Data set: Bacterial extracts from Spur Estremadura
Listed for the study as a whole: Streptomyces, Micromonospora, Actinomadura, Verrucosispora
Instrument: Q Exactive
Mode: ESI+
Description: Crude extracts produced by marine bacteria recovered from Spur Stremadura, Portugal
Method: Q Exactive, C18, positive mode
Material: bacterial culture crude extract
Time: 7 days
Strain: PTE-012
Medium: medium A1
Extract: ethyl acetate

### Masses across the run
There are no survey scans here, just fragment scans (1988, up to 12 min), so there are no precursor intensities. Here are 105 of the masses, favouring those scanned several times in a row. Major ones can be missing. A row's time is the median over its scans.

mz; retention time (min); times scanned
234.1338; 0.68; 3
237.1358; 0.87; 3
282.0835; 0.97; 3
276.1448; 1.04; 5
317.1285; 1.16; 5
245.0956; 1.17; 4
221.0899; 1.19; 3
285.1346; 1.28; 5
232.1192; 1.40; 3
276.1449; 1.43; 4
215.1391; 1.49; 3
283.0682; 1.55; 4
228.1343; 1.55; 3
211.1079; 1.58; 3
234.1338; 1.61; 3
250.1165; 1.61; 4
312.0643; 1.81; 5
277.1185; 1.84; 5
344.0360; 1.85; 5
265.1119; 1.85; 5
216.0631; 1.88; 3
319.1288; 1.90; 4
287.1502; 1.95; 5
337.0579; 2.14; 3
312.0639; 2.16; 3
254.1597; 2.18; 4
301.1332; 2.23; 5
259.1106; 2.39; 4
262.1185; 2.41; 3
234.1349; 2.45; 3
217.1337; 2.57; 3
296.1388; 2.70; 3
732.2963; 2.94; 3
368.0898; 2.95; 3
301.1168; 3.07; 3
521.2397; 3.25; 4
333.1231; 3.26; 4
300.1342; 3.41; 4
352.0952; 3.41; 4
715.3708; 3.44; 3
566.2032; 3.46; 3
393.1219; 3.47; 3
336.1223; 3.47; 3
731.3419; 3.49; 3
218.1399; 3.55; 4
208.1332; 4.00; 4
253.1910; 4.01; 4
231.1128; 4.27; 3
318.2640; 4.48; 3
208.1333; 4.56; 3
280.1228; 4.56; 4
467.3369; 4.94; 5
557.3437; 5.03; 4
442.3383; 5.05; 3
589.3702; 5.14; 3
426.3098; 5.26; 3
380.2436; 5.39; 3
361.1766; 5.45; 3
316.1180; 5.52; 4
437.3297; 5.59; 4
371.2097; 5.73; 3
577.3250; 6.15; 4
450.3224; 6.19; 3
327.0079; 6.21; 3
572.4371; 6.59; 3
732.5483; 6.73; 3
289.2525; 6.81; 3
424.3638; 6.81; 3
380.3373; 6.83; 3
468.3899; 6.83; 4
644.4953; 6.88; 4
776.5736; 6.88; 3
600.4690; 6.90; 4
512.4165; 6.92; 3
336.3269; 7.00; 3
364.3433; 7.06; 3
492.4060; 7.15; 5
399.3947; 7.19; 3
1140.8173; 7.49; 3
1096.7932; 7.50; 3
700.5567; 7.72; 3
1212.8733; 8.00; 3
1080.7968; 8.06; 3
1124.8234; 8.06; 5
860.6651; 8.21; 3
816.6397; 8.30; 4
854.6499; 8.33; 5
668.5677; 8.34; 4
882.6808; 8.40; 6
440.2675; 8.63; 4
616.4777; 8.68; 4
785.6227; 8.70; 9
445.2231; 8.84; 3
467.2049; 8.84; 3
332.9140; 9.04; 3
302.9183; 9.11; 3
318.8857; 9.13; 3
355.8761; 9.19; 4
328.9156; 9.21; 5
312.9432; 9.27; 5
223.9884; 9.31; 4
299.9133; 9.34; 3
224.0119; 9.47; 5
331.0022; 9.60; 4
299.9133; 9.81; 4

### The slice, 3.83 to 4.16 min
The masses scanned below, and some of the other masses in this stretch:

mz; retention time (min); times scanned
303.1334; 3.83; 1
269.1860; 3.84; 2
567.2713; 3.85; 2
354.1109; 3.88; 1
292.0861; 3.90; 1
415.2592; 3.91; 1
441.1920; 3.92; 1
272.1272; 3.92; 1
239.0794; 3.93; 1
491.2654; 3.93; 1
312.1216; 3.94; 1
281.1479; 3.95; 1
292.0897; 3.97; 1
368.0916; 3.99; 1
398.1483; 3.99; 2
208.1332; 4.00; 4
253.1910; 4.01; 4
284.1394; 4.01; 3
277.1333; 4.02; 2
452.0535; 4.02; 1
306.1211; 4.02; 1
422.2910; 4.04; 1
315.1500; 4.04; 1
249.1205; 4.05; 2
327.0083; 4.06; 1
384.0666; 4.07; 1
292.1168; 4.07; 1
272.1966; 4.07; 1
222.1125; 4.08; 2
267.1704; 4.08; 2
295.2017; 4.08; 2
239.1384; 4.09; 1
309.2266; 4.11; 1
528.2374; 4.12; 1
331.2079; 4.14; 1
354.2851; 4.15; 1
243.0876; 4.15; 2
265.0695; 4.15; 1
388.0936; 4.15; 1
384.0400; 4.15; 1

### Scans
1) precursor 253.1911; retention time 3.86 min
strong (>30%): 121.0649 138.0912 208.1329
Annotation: The ion is C14H25N2O2+. Confidence 1.00. Likely class: Phenols.
Fragment ions:
121.0649 = C8H9O+
138.0912 = C8H12NO+
208.1329 = C12H18NO2+

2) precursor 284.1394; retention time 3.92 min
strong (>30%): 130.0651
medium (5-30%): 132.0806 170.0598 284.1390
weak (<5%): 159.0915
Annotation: [M+H]+ of cyclo(L-Trp-L-Pro) (C16H17N3O2); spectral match. O=C1NC(Cc2c[nH]c3ccccc23)C(=O)N2CCCC12.
Fragment ions:
130.0651 = C9H8N+ indolylmethyl (quinolinium)
132.0806 = C9H10N+
159.0915 = C10H11N2+ tryptophan immonium
170.0598 = C11H8NO+
284.1390 = precursor

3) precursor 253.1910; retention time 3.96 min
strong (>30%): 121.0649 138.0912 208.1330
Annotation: The ion is C14H25N2O2+. Confidence 1.00.
Fragment ions:
121.0649 = C8H9O+
138.0912 = C8H12NO+
208.1330 = C12H18NO2+

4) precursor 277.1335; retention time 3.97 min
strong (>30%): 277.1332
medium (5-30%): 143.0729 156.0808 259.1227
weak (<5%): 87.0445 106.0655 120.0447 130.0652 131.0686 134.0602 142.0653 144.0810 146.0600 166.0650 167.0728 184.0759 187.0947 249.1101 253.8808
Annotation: The ion is C18H17N2O+. Confidence 1.00.
Fragment ions:
106.0655 = C7H8N+
130.0652 = C9H8N+
134.0602 = C8H8NO+
143.0729 = C10H9N+•
144.0810 = C10H10N+
156.0808 = C11H10N+
184.0759 = C12H10NO+
259.1227 = C18H15N2+
277.1332 = precursor

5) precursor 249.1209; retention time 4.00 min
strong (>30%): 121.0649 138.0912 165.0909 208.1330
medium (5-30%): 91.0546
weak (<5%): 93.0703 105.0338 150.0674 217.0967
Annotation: [M+Na]+ of C11H18N2O3; a weak lead is cyclo(L-Leu-L-4-Hyp), CC(C)CC1NC(=O)C2CC(O)CN2C1=O or something close to it. Confidence 0.50. Likely class: Carboxylic acids and derivatives. This ion alone may not settle the call.
Fragment ions:
91.0546 = C7H7+
121.0649 = C8H9O+
138.0912 = C8H12NO+
165.0909 = C10H13O2+

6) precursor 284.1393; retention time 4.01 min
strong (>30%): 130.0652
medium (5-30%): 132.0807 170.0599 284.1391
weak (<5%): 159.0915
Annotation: Putatively cyclo(L-Trp-L-Pro) (C16H17N3O2, [M+H]+): O=C1NC(Cc2c[nH]c3ccccc23)C(=O)N2CCCC12 No standard was run, so an isomer is possible.
Fragment ions:
130.0652 = C9H8N+ indolylmethyl (quinolinium)
132.0807 = C9H10N+
159.0915 = C10H11N2+ tryptophan immonium
170.0599 = C11H8NO+
284.1391 = precursor

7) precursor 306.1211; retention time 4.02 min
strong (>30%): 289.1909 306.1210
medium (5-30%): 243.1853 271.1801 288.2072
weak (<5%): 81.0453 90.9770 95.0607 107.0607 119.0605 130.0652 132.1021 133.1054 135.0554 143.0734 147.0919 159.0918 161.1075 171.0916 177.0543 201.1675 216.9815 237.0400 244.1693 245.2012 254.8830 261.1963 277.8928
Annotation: Elutes with scan 2, and together they fit one molecule, C16H17N3O2, as [M+H]+ there and [M+Na]+ here. That would make the ion C16H17N3NaO2+.

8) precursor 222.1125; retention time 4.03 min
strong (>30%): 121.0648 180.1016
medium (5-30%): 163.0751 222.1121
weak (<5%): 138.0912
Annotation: The ion is C12H16NO3+. Confidence 1.00.
Fragment ions:
121.0648 = C8H9O+
163.0751 = C10H11O2+
180.1016 = C10H14NO2+
222.1121 = precursor

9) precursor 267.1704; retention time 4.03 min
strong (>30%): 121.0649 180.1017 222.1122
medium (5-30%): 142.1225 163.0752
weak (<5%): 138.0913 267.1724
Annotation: Formula only (level 4): C14H22N2O3, [M+H]+.
Fragment ions:
121.0649 = C8H9O+
142.1225 = C8H16NO+
163.0752 = C10H11O2+
180.1017 = C10H14NO2+
222.1122 = C12H16NO3+
267.1724 = precursor

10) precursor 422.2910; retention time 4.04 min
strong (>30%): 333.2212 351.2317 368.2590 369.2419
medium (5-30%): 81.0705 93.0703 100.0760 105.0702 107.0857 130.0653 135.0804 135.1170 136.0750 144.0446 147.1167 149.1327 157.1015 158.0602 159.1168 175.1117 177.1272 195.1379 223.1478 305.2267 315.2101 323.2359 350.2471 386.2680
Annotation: Likely formula C24H39NO5 ([M+H]+, ion C24H40NO5+). Confidence 0.87.
Fragment ions:
81.0705 = C6H9+
93.0703 = C7H9+
100.0760 = C5H10NO+
105.0702 = C8H9+
107.0857 = C8H11+
130.0653 = C9H8N+
135.0804 = C9H11O+
135.1170 = C10H15+
136.0750 = C8H10NO+
144.0446 = C9H6NO+
147.1167 = C11H15+
149.1327 = C11H17+
157.1015 = C12H13+
158.0602 = C10H8NO+
159.1168 = C12H15+
175.1117 = C12H15O+
177.1272 = C12H17O+
195.1379 = C12H19O2+
223.1478 = C17H19+
305.2267 = C23H29+
323.2359 = C23H31O+
333.2212 = C24H29O+
350.2471 = C24H32NO+
351.2317 = C24H31O2+
368.2590 = C24H34NO2+
369.2419 = C24H33O3+
386.2680 = C24H36NO3+

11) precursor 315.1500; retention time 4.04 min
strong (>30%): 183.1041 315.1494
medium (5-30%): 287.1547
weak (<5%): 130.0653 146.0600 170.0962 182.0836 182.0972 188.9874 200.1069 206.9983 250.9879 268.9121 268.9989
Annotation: Mass differences fit CO to 287.1547. Fragments with one fitting formula: 170.0962 C12H12N+. Candidate ion formulas, none certain: C21H19N2O+ 0.31; C18H20FN2O2+ 0.10.

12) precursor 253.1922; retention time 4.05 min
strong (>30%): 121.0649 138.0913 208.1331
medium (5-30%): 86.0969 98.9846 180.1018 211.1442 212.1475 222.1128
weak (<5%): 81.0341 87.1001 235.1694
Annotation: The ion is C14H25N2O2+. Confidence 1.00. Likely class: Phenols.
Fragment ions:
86.0969 = C5H12N+
121.0649 = C8H9O+
138.0913 = C8H12NO+
180.1018 = C10H14NO2+
208.1331 = C12H18NO2+
211.1442 = C11H19N2O2+

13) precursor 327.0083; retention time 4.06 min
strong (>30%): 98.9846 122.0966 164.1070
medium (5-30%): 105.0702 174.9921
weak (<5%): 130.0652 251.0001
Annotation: Fragments with one fitting formula: 122.0966 C8H12N+, 105.0702 C8H9+.

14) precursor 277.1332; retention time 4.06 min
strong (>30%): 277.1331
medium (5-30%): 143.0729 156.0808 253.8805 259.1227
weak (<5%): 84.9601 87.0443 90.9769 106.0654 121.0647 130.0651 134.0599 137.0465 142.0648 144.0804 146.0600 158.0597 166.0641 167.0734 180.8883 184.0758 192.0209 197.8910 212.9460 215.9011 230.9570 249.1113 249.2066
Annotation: The ion is C18H17N2O+. Confidence 1.00.
Fragment ions:
106.0654 = C7H8N+
130.0651 = C9H8N+
134.0599 = C8H8NO+
142.0648 = C10H8N+
143.0729 = C10H9N+•
144.0804 = C10H10N+
146.0600 = C9H8NO+
156.0808 = C11H10N+
158.0597 = C10H8NO+
184.0758 = C12H10NO+
259.1227 = C18H15N2+
277.1331 = precursor

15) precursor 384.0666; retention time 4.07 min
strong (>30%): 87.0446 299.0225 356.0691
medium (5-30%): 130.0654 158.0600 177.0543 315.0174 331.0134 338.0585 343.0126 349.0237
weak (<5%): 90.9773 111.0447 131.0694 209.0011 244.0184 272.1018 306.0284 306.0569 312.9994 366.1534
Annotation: Fragments with one fitting formula: 130.0654 C9H8N+, 87.0446 C4H7O2+.

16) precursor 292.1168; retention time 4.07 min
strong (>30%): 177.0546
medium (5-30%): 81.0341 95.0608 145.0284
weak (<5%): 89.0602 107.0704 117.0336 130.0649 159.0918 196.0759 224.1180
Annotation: The ion is C15H18NO5+. Confidence 0.99.
Fragment ions:
81.0341 = C5H5O+
145.0284 = C9H5O2+
177.0546 = C10H9O3+

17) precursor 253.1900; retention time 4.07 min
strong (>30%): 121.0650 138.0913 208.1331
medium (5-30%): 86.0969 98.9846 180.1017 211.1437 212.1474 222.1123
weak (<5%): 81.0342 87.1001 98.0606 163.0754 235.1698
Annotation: The ion is C14H25N2O2+. Confidence 1.00.
Fragment ions:
86.0969 = C5H12N+
121.0650 = C8H9O+
138.0913 = C8H12NO+
180.1017 = C10H14NO2+
208.1331 = C12H18NO2+
211.1437 = C11H19N2O2+

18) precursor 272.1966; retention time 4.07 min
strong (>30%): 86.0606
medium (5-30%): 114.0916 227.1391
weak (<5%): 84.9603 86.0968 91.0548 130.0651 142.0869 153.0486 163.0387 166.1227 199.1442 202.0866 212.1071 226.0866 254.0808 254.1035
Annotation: Mass differences fit C2H7N to 227.1391. Fragments with one fitting formula: 114.0916 C6H12NO+, 86.0606 C4H8NO+. Candidate ion formulas, none certain: C13H26N3O3+ 0.29.

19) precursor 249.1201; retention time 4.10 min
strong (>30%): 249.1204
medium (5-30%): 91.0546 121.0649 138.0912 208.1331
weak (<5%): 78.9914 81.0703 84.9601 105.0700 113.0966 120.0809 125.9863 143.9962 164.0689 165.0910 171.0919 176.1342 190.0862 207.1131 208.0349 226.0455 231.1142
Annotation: Fragments with one fitting formula: 120.0809 C8H10N+, 91.0546 C7H7+. Often a marker: 91.0546 (benzyl or tropylium); isomers are possible.

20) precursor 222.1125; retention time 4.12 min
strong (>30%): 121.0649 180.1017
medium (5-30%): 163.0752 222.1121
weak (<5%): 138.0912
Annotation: Likely formula C12H15NO3 ([M+H]+, ion C12H16NO3+). Confidence 0.96.
Fragment ions:
121.0649 = C8H9O+
163.0752 = C10H11O2+
180.1017 = C10H14NO2+
222.1121 = precursor
Possible structures for C12H15NO3 [M+H]+ (probability):
N,O-Diacetyltyramine, CC(=O)NCCc1ccc(OC(C)=O)cc1, p=0.43
not listed, p=0.57

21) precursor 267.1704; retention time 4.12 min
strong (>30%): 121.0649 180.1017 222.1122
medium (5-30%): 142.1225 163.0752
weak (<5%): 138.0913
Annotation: Formula C14H22N2O3 ([M+H]+), rings plus double bonds: 5. No structure assigned.
Fragment ions:
121.0649 = C8H9O+
142.1225 = C8H16NO+
163.0752 = C10H11O2+
180.1017 = C10H14NO2+
222.1122 = C12H16NO3+

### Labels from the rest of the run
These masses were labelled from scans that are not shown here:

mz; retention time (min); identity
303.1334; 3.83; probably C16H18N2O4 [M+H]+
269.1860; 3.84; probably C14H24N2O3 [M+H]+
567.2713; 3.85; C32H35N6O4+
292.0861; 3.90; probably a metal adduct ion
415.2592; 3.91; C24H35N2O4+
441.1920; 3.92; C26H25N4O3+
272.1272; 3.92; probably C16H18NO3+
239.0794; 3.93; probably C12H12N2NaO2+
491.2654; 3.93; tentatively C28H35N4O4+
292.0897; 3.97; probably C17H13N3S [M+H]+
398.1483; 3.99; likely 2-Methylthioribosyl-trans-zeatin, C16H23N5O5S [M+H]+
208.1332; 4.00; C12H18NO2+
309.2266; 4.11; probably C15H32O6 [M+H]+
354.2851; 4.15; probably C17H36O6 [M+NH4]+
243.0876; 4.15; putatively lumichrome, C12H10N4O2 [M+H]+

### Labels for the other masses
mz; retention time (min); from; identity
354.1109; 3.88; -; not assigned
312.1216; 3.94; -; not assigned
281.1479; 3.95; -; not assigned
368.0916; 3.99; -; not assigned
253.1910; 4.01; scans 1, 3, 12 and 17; C14H25N2O2+
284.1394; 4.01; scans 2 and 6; putatively cyclo(L-Trp-L-Pro), C16H17N3O2 [M+H]+
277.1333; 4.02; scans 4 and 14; C18H17N2O+
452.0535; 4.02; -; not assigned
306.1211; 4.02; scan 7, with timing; probably [M+Na]+ of the molecule that gives 284.1394 (putatively cyclo(L-Trp-L-Pro))
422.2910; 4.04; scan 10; probably C24H39NO5 [M+H]+
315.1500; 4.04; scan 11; not assigned
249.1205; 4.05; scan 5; tentatively cyclo(L-Leu-L-4-Hyp) or an isomer, C11H18N2O3 [M+Na]+
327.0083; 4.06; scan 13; not assigned
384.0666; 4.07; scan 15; not assigned
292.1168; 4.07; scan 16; C15H18NO5+
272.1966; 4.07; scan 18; not assigned
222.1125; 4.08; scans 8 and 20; probably C12H15NO3 [M+H]+
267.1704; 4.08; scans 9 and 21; probably C14H22N2O3 [M+H]+
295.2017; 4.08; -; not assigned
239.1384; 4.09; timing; probably [M+NH4]+ of the molecule that gives 222.1125 (C12H15NO3)
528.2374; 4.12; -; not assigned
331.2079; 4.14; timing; probably [M+Na]+ of the molecule that gives 309.2266 (C15H32O6)
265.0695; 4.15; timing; probably [M+Na]+ of the molecule that gives 243.0876 (putatively lumichrome)
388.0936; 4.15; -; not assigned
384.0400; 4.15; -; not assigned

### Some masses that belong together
- At 4.01 min, 2 masses probably come from one molecule, putatively cyclo(L-Trp-L-Pro) (C16H17N3O2): 284.1394 [M+H]+ and 306.1211 [M+Na]+.
- At 4.08 min, 2 masses probably come from one molecule, C12H15NO3: 222.1125 [M+H]+ and 239.1384 [M+NH4]+.
- At 4.11 min, 2 masses probably come from one molecule, C15H32O6: 309.2266 [M+H]+ and 331.2079 [M+Na]+.
- At 4.15 min, 2 masses probably come from one molecule, putatively lumichrome (C12H10N4O2): 243.0876 [M+H]+ and 265.0695 [M+Na]+.